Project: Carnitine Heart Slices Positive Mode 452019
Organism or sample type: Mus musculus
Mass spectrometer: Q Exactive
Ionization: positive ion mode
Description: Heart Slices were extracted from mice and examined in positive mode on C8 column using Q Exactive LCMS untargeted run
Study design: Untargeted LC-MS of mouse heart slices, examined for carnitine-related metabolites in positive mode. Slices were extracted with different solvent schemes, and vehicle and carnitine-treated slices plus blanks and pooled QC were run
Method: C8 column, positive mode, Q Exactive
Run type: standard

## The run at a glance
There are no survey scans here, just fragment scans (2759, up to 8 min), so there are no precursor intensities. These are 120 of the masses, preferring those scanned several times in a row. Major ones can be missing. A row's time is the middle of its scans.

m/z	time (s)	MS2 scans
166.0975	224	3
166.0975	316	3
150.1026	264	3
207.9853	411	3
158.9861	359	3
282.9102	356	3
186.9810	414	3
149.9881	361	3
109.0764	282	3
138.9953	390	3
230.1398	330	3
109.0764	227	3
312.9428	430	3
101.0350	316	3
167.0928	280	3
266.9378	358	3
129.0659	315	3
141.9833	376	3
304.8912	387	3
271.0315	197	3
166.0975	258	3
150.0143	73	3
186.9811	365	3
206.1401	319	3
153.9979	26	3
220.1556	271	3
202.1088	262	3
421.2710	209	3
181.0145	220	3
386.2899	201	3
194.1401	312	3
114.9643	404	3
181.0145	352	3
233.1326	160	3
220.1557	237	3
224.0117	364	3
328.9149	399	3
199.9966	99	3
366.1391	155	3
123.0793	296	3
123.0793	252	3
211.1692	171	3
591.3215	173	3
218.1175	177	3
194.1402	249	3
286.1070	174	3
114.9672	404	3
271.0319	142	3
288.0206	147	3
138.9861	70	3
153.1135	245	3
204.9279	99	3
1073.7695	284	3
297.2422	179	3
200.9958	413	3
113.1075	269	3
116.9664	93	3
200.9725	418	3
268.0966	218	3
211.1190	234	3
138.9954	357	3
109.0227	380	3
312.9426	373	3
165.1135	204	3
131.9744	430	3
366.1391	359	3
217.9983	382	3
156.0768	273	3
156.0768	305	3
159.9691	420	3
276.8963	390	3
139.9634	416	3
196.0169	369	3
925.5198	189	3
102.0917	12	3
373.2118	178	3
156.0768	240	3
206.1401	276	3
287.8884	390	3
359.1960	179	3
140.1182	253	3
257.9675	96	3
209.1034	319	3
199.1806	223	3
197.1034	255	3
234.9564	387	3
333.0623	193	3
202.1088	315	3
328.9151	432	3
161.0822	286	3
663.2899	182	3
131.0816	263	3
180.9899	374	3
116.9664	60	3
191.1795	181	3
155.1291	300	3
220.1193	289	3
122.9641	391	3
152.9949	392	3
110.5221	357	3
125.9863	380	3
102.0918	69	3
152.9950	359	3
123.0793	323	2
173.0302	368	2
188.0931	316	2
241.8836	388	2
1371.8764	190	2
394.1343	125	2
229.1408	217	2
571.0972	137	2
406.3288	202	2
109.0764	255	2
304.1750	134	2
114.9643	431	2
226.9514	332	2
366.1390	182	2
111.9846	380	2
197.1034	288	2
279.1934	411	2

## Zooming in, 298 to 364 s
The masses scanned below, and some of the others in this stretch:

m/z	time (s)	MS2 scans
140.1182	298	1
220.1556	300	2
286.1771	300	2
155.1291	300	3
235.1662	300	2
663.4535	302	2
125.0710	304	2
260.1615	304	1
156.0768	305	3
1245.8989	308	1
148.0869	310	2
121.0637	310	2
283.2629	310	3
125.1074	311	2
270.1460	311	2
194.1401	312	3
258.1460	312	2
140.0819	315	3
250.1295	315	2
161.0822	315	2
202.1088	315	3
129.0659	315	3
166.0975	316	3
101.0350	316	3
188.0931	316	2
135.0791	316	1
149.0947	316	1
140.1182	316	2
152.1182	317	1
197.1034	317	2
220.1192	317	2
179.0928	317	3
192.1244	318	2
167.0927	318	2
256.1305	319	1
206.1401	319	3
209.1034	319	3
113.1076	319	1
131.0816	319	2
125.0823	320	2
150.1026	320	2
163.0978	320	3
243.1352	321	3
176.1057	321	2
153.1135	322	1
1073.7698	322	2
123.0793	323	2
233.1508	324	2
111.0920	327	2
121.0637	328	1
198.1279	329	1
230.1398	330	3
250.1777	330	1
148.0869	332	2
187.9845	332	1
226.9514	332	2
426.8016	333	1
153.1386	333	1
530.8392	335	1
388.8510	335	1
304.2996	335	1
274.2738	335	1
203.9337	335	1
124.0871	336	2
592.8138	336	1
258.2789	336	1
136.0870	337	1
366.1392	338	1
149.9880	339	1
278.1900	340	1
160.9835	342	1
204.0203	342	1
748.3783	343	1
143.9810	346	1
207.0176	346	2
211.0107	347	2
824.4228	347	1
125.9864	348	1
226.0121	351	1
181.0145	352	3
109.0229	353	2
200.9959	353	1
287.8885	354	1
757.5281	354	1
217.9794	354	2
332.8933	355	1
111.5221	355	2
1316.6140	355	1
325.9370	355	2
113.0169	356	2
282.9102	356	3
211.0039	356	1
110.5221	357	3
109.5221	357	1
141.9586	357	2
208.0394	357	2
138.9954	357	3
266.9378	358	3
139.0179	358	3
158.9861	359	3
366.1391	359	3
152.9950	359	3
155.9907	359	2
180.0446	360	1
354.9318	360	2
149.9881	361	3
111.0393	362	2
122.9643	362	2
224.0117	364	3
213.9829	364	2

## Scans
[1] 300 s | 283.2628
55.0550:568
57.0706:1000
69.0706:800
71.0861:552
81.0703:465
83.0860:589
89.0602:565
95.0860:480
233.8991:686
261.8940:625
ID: Ion C18H35O2+, likely [M+H]+ of C18H34O2; structure open.
Peak formulas, by exact mass: 55.0550 = C4H7+; 57.0706 = C4H9+; 69.0706 = C5H9+; 71.0861 = C5H11+; 81.0703 = C6H9+; 83.0860 = C6H11+; 95.0860 = C7H11+

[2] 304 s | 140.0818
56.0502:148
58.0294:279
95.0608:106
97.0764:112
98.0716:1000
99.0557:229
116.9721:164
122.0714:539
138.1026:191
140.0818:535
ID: Ion C6H10N3O+, likely [M+H]+ of C6H9N3O; structure open.
Peak formulas, by exact mass: 56.0502 = C3H6N+ (loss of C3H4N2O); 58.0294 = C2H4NO+ (loss of C4H6N2); 95.0608 = C5H7N2+ (loss of CH3NO); 97.0764 = C5H9N2+ (loss of HNCO); 98.0716 = C4H8N3+ (loss of C2H2O); 99.0557 = C4H7N2O+ (loss of C2H3N); 122.0714 = C6H8N3+ (loss of H2O); 140.0818 = precursor

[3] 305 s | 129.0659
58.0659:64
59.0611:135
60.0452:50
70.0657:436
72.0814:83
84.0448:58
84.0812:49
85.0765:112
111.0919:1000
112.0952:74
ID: Best ion formula, uncertain: C5H9N2O2+. Much of the strong signal is not assigned to this ion.

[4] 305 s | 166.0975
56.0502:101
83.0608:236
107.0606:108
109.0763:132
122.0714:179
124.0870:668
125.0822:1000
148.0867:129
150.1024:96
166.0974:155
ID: Best ion formula, uncertain: C8H12N3O+.
Peak formulas, by exact mass: 56.0502 = C3H6N+; 83.0608 = C4H7N2+ (loss of C4H5NO); 107.0606 = C6H7N2+ (loss of C2H5NO); 109.0763 = C6H9N2+ (loss of C2H3NO); 122.0714 = C6H8N3+ (loss of C2H4O); 124.0870 = C6H10N3+ (loss of C2H2O); 148.0867 = C8H10N3+ (loss of H2O); 166.0974 = precursor

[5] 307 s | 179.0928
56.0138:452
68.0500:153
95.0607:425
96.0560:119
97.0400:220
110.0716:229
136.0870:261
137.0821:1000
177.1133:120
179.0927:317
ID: Composition C8H11N4O+; not identified further.
Peak formulas, by exact mass: 56.0138 = C2H2NO+; 68.0500 = C4H6N+; 95.0607 = C5H7N2+ (loss of C3H4N2O); 96.0560 = C4H6N3+ (loss of C4H5NO); 97.0400 = C4H5N2O+ (loss of C4H6N2); 110.0716 = C5H8N3+ (loss of C3H3NO); 136.0870 = C7H10N3+ (loss of HNCO); 137.0821 = C6H9N4+ (loss of C2H2O); 179.0927 = precursor

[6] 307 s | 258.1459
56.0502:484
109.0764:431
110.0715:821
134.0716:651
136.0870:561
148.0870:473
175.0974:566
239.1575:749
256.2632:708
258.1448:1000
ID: Best ion formula, uncertain: C12H16N7+. Another ion of the same compound would help confirm this.
Peak formulas, by exact mass: 56.0502 = C3H6N+; 109.0764 = C6H9N2+; 110.0715 = C5H8N3+; 134.0716 = C7H8N3+; 136.0870 = C7H10N3+; 148.0870 = C8H10N3+; 175.0974 = C9H11N4+ (loss of C3H5N3); 258.1448 = precursor

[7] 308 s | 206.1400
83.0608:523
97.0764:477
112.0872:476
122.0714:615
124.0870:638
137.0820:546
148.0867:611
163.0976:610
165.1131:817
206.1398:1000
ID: Composition C10H16N5+; not identified further.
Peak formulas, by exact mass: 83.0608 = C4H7N2+; 97.0764 = C5H9N2+; 112.0872 = C5H10N3+ (loss of C5H6N2); 122.0714 = C6H8N3+ (loss of C4H8N2); 124.0870 = C6H10N3+ (loss of C4H6N2); 137.0820 = C6H9N4+ (loss of C4H7N); 148.0867 = C8H10N3+ (loss of C2H6N2); 163.0976 = C8H11N4+ (loss of C2H5N); 165.1131 = C8H13N4+ (loss of C2H3N); 206.1398 = precursor

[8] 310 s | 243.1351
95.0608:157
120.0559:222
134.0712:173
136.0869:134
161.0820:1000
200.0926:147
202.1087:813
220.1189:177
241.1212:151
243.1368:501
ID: Composition C12H15N6+; not identified further. Another ion of the same compound would help confirm this.
Peak formulas, by exact mass: 95.0608 = C5H7N2+; 120.0559 = C6H6N3+; 134.0712 = C7H8N3+; 136.0869 = C7H10N3+; 161.0820 = C8H9N4+ (loss of C4H6N2); 200.0926 = C10H10N5+ (loss of C2H5N); 202.1087 = C10H12N5+ (loss of C2H3N); 243.1368 = precursor

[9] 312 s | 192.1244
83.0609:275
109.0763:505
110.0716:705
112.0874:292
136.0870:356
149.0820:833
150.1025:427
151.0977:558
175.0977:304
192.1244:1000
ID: Composition C9H14N5+; not identified further.
Peak formulas, by exact mass: 83.0609 = C4H7N2+; 109.0763 = C6H9N2+ (loss of C3H5N3); 110.0716 = C5H8N3+ (loss of C4H6N2); 112.0874 = C5H10N3+ (loss of C4H4N2); 136.0870 = C7H10N3+ (loss of C2H4N2); 149.0820 = C7H9N4+ (loss of C2H5N); 150.1025 = C8H12N3+ (loss of CH2N2); 151.0977 = C7H11N4+ (loss of C2H3N); 175.0977 = C9H11N4+ (loss of NH3); 192.1244 = precursor

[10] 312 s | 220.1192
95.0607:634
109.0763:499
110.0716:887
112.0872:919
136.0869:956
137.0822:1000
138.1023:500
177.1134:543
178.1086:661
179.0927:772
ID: Best ion formula, uncertain: C10H14N5O+.
Peak formulas, by exact mass: 95.0607 = C5H7N2+; 109.0763 = C6H9N2+; 110.0716 = C5H8N3+; 112.0872 = C5H10N3+; 136.0869 = C7H10N3+ (loss of C3H4N2O); 137.0822 = C6H9N4+ (loss of C4H5NO); 138.1023 = C7H12N3+ (loss of C3H2N2O); 178.1086 = C8H12N5+ (loss of C2H2O); 179.0927 = C8H11N4O+ (loss of C2H3N)

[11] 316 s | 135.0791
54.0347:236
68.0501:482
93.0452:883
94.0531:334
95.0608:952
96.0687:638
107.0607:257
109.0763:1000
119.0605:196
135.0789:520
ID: By mass alone: 119.0605 C7H7N2+, 107.0607 C6H7N2+, 95.0608 C5H7N2+, 93.0452 C5H5N2+.

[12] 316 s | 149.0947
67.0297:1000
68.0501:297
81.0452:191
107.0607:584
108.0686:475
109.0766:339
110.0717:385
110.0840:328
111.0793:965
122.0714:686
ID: By mass alone: 122.0714 C6H8N3+, 110.0717 C5H8N3+, 107.0607 C6H7N2+, 81.0452 C4H5N2+. Commonly read as 110.0717 (histidine immonium), though other structures fit.

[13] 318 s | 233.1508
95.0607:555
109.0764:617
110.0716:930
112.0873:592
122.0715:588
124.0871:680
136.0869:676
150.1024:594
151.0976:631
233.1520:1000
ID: Composition C11H17N6+; not identified further. Another ion of the same compound would help confirm this.
Peak formulas, by exact mass: 95.0607 = C5H7N2+; 109.0764 = C6H9N2+; 110.0716 = C5H8N3+; 112.0873 = C5H10N3+; 122.0715 = C6H8N3+; 124.0871 = C6H10N3+; 136.0869 = C7H10N3+ (loss of C4H7N3); 150.1024 = C8H12N3+ (loss of C3H5N3); 151.0976 = C7H11N4+ (loss of C4H6N2); 233.1520 = precursor

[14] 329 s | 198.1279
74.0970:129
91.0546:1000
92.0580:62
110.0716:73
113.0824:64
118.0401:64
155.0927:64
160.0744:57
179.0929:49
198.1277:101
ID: Composition C14H16N+; not identified further.
Peak formulas, by exact mass: 91.0546 = C7H7+; 198.1277 = precursor

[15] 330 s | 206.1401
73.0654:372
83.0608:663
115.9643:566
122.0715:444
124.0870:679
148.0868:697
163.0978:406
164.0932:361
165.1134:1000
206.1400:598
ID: Composition C10H16N5+; not identified further.
Peak formulas, by exact mass: 83.0608 = C4H7N2+; 122.0715 = C6H8N3+ (loss of C4H8N2); 124.0870 = C6H10N3+ (loss of C4H6N2); 148.0868 = C8H10N3+ (loss of C2H6N2); 163.0978 = C8H11N4+ (loss of C2H5N); 164.0932 = C7H10N5+ (loss of C3H6); 165.1134 = C8H13N4+ (loss of C2H3N); 206.1400 = precursor

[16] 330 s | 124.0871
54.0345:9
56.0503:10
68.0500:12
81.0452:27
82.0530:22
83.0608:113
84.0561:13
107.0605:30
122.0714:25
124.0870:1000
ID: Composition C6H10N3+; not identified further.
Peak formulas, by exact mass: 54.0345 = C3H4N+ (loss of C3H6N2); 56.0503 = C3H6N+ (loss of C3H4N2); 68.0500 = C4H6N+ (loss of C2H4N2); 81.0452 = C4H5N2+ (loss of C2H5N); 83.0608 = C4H7N2+ (loss of C2H3N); 84.0561 = C3H6N3+ (loss of C3H4); 107.0605 = C6H7N2+ (loss of NH3); 124.0870 = precursor

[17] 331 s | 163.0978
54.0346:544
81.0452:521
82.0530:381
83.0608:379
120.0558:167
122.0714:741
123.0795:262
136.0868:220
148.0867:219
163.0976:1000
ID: Composition C8H11N4+; not identified further.
Peak formulas, by exact mass: 54.0346 = C3H4N+; 81.0452 = C4H5N2+ (loss of C4H6N2); 83.0608 = C4H7N2+ (loss of C4H4N2); 120.0558 = C6H6N3+ (loss of C2H5N); 122.0714 = C6H8N3+ (loss of C2H3N); 123.0795 = C6H9N3+•; 136.0868 = C7H10N3+ (loss of HCN); 163.0976 = precursor

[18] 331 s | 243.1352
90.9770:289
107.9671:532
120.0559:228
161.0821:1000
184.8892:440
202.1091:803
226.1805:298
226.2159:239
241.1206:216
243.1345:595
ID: Composition C12H15N6+; not identified further. Another ion of the same compound would help confirm this.
Peak formulas, by exact mass: 120.0559 = C6H6N3+; 161.0821 = C8H9N4+ (loss of C4H6N2); 202.1091 = C10H12N5+ (loss of C2H3N); 243.1345 = precursor

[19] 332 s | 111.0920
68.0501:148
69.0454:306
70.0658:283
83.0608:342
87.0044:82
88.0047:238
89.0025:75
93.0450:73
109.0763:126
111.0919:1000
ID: Composition C6H11N2+; not identified further.
Peak formulas, by exact mass: 68.0501 = C4H6N+ (loss of C2H5N); 69.0454 = C3H5N2+ (loss of C3H6); 70.0658 = C4H8N+ (loss of C2H3N); 83.0608 = C4H7N2+ (loss of C2H4); 111.0919 = precursor

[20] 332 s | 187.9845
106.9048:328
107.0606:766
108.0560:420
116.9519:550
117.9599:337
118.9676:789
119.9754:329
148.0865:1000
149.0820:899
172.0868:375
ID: No annotation.

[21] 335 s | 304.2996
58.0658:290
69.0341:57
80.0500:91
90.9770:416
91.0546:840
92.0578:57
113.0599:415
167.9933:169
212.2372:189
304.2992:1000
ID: [M]+ of C21H38N: Benzododecinium, CCCCCCCCCCCC[N+](C)(C)Cc1ccccc1, or an isomer much like it. Likely class: Benzene and substituted derivatives.
Peak formulas, by exact mass: 58.0658 = C3H8N+; 80.0500 = C5H6N+; 91.0546 = C7H7+; 212.2372 = C14H30N+ (loss of C7H8); 304.2992 = precursor

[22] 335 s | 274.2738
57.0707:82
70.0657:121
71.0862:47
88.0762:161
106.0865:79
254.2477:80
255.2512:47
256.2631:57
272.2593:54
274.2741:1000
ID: Composition C16H36NO2+; not identified further.
Peak formulas, by exact mass: 57.0707 = C4H9+; 71.0862 = C5H11+; 256.2631 = C16H34NO+ (loss of H2O); 274.2741 = precursor

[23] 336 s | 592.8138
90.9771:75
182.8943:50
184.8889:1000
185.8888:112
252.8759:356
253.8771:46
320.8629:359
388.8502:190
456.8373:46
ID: Reads as inorganic or metal-containing ion.

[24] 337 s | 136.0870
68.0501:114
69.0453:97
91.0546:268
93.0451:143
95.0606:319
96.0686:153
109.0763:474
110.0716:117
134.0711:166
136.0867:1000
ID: Best ion formula, uncertain: C7H10N3+.
Peak formulas, by exact mass: 68.0501 = C4H6N+ (loss of C3H4N2); 69.0453 = C3H5N2+ (loss of C4H5N); 93.0451 = C5H5N2+ (loss of C2H5N); 95.0606 = C5H7N2+ (loss of C2H3N); 109.0763 = C6H9N2+ (loss of HCN); 110.0716 = C5H8N3+ (loss of C2H2); 136.0867 = precursor

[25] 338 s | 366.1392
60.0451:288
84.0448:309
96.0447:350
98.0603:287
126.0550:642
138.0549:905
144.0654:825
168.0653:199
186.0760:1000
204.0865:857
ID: Composition C14H24NO10+; not identified further. Likely class: Organooxygen compounds.
Peak formulas, by exact mass: 60.0451 = C2H6NO+; 84.0448 = C4H6NO+; 96.0447 = C5H6NO+; 98.0603 = C5H8NO+; 126.0550 = C6H8NO2+; 138.0549 = C7H8NO2+; 144.0654 = C6H10NO3+; 168.0653 = C8H10NO3+; 186.0760 = C8H12NO4+; 204.0865 = C8H14NO5+

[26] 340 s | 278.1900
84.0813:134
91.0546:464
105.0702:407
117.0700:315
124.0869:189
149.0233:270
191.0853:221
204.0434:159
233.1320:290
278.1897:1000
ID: Composition C20H24N+; not identified further. Likely class: Dibenzocycloheptenes.
Peak formulas, by exact mass: 84.0813 = C5H10N+; 91.0546 = C7H7+; 105.0702 = C8H9+; 117.0700 = C9H9+; 191.0853 = C15H11+ (loss of C5H13N); 233.1320 = C18H17+ (loss of C2H7N); 278.1897 = precursor

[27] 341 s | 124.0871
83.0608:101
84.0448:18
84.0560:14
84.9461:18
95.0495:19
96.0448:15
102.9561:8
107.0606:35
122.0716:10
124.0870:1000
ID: Composition C6H10N3+; not identified further. Possibly formed in the source.
Peak formulas, by exact mass: 83.0608 = C4H7N2+ (loss of C2H3N); 84.0560 = C3H6N3+ (loss of C3H4); 107.0606 = C6H7N2+ (loss of NH3); 124.0870 = precursor

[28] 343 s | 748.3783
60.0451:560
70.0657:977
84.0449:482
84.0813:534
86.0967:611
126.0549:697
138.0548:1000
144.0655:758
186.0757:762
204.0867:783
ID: By mass alone: 144.0655 C6H10NO3+, 138.0548 C7H8NO2+, 126.0549 C6H8NO2+, 86.0967 C5H12N+. Commonly read as 86.0967 (leucine or isoleucine immonium), though other structures fit.

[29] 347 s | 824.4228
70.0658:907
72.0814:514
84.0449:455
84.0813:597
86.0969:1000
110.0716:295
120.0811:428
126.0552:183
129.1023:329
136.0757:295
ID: By mass alone: 136.0757 C8H10NO+, 129.1023 C6H13N2O+, 126.0552 C6H8NO2+, 120.0811 C8H10N+, 110.0716 C5H8N3+, 86.0969 C5H12N+, 84.0449 C4H6NO+. Commonly read as 136.0757 (tyrosine immonium), 120.0811 (phenylalanine immonium), 110.0716 (histidine immonium), though other structures fit.

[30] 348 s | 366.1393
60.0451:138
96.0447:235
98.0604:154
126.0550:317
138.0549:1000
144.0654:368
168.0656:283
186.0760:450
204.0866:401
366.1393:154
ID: Composition C14H24NO10+; not identified further. Likely class: Organooxygen compounds.
Peak formulas, by exact mass: 60.0451 = C2H6NO+; 96.0447 = C5H6NO+; 98.0604 = C5H8NO+; 126.0550 = C6H8NO2+; 138.0549 = C7H8NO2+; 144.0654 = C6H10NO3+; 168.0656 = C8H10NO3+; 186.0760 = C8H12NO4+; 204.0866 = C8H14NO5+; 366.1393 = precursor

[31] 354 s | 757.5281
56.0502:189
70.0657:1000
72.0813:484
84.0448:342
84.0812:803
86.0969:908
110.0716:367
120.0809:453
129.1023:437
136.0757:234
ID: By mass alone: 136.0757 C8H10NO+, 129.1023 C6H13N2O+, 120.0809 C8H10N+, 110.0716 C5H8N3+, 86.0969 C5H12N+, 84.0812 C5H10N+, 84.0448 C4H6NO+. Commonly read as 136.0757 (tyrosine immonium), 120.0809 (phenylalanine immonium), 110.0716 (histidine immonium), though other structures fit.

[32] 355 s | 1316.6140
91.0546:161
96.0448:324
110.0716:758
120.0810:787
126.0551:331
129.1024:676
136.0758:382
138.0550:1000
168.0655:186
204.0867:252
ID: By mass alone: 168.0655 C8H10NO3+, 138.0550 C7H8NO2+, 136.0758 C8H10NO+, 129.1024 C6H13N2O+, 126.0551 C6H8NO2+, 120.0810 C8H10N+, 110.0716 C5H8N3+, 96.0448 C5H6NO+, 91.0546 C7H7+. Commonly read as 136.0758 (tyrosine immonium), 120.0810 (phenylalanine immonium), 110.0716 (histidine immonium), though other structures fit.

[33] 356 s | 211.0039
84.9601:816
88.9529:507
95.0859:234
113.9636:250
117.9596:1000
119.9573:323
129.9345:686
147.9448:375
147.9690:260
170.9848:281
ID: Reads as inorganic or metal-containing ion.

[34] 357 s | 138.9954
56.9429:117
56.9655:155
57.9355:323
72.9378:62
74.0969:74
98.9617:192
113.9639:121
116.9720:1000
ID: Reads as inorganic or metal-containing ion.

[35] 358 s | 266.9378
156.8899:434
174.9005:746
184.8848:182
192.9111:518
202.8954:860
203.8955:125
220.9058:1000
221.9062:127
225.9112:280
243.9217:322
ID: Reads as inorganic or metal-containing ion.

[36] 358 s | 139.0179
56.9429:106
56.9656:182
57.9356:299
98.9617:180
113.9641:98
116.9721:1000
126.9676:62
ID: Reads as inorganic or metal-containing ion.

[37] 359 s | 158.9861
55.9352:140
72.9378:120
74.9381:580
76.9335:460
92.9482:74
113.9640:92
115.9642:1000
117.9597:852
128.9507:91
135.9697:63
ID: Reads as inorganic or metal-containing ion.

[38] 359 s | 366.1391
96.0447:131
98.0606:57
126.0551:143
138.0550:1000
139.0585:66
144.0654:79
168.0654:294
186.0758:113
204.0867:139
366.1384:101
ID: [M+H-H2O]+ of C14H25NO11; a weak lead is Gal.beta.1-4GlcNAc, CC(=O)NC1C(O)OC(CO)C(OC2OC(CO)C(O)C(O)C2O)C1O or something close to it. Likely class: Organooxygen compounds.
Peak formulas, by exact mass: 96.0447 = C5H6NO+; 98.0606 = C5H8NO+; 126.0551 = C6H8NO2+; 138.0550 = C7H8NO2+; 144.0654 = C6H10NO3+; 168.0654 = C8H10NO3+; 186.0758 = C8H12NO4+; 204.0867 = C8H14NO5+; 366.1384 = precursor

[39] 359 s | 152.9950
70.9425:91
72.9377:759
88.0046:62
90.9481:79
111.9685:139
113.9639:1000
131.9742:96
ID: Reads as inorganic or metal-containing ion.

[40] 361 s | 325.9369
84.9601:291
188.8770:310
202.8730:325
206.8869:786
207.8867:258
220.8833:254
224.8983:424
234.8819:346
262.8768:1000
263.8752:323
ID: Reads as inorganic or metal-containing ion.

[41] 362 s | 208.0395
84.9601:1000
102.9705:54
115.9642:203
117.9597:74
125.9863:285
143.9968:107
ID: Reads as inorganic or metal-containing ion. A better scan would help confirm this.

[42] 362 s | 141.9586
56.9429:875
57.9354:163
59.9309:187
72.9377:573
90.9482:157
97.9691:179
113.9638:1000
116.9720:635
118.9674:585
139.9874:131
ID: Reads as inorganic or metal-containing ion.

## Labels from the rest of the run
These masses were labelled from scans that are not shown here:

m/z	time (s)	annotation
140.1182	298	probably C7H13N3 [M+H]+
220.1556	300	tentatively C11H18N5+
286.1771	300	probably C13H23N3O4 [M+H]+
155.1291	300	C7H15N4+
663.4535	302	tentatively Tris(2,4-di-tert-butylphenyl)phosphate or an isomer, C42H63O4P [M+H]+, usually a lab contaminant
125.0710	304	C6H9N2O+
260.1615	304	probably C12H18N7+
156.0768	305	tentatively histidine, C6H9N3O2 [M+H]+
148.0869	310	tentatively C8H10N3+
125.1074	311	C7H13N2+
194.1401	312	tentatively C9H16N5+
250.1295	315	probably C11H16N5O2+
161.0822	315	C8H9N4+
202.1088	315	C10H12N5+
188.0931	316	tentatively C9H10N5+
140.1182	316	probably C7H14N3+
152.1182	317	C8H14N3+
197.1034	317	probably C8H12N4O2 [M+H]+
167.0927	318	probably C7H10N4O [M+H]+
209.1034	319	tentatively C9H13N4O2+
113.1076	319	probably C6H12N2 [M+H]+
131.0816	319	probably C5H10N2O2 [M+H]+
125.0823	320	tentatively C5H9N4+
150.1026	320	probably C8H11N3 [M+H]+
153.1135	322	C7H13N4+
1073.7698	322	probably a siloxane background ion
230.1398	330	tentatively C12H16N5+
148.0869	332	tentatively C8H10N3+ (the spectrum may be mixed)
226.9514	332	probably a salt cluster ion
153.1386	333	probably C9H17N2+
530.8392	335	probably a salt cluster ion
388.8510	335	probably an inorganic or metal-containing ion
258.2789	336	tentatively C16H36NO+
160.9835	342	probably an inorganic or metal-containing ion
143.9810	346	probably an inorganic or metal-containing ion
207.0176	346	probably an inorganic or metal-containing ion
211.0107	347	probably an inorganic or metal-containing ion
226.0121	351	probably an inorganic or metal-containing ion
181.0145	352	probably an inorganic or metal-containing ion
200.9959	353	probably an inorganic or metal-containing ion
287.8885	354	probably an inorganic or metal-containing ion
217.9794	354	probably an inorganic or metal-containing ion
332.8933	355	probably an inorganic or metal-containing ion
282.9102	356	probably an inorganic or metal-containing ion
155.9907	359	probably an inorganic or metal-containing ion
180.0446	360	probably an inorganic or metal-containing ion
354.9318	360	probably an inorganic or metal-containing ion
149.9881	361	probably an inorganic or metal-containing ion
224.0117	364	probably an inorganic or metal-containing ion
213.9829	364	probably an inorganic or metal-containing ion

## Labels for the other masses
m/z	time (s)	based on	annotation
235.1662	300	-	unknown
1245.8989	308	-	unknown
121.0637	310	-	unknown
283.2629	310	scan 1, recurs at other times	probably C18H34O2 [M+H]+ (perhaps background, or a peak's tail)
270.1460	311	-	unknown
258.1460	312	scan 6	tentatively C12H16N7+
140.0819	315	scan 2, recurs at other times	probably C6H9N3O [M+H]+ (perhaps background, or a peak's tail)
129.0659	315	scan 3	tentatively C5H9N2O2+ (the spectrum may be mixed)
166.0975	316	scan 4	tentatively C8H12N3O+
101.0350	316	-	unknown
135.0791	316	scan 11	unknown
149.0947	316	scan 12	unknown
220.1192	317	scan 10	tentatively C10H14N5O+
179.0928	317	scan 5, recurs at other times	C8H11N4O+ (perhaps background, or a peak's tail)
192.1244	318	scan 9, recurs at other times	C9H14N5+ (perhaps background, or a peak's tail)
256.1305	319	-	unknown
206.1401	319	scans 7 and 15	C10H16N5+
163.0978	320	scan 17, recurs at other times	C8H11N4+ (perhaps background, or a peak's tail)
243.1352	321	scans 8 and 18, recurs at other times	probably C12H15N6+ (perhaps background, or a peak's tail)
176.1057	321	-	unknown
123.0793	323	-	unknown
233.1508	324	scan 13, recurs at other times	probably C11H17N6+ (perhaps background, or a peak's tail)
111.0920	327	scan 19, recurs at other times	C6H11N2+ (perhaps background, or a peak's tail)
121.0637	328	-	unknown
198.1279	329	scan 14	C14H16N+
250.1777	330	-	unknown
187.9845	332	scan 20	unknown
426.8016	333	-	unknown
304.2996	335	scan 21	Benzododecinium or an isomer, C21H38N [M]+, usually a lab contaminant
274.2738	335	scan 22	C16H36NO2+
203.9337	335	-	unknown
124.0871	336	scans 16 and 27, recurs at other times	C6H10N3+ (perhaps background, or a peak's tail)
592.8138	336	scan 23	probably an inorganic or metal-containing ion
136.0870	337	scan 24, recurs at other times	tentatively C7H10N3+ (perhaps background, or a peak's tail)
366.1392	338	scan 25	C14H24NO10+
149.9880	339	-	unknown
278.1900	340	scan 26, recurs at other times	C20H24N+ (perhaps background, or a peak's tail)
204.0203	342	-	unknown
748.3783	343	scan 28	unknown
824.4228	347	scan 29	unknown
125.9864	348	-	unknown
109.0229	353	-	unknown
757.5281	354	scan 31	unknown
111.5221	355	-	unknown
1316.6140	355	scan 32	unknown
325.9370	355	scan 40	probably an inorganic or metal-containing ion
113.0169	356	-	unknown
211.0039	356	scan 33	probably an inorganic or metal-containing ion
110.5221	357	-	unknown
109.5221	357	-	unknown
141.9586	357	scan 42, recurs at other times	probably an inorganic or metal-containing ion (perhaps background, or a peak's tail)
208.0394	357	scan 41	probably an inorganic or metal-containing ion
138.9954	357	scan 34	probably an inorganic or metal-containing ion
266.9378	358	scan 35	probably an inorganic or metal-containing ion
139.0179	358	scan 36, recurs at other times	probably an inorganic or metal-containing ion (perhaps background, or a peak's tail)
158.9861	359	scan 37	probably an inorganic or metal-containing ion
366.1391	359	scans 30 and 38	tentatively Gal.beta.1-4GlcNAc or an isomer, C14H25NO11 [M+H-H2O]+
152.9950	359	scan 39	probably an inorganic or metal-containing ion
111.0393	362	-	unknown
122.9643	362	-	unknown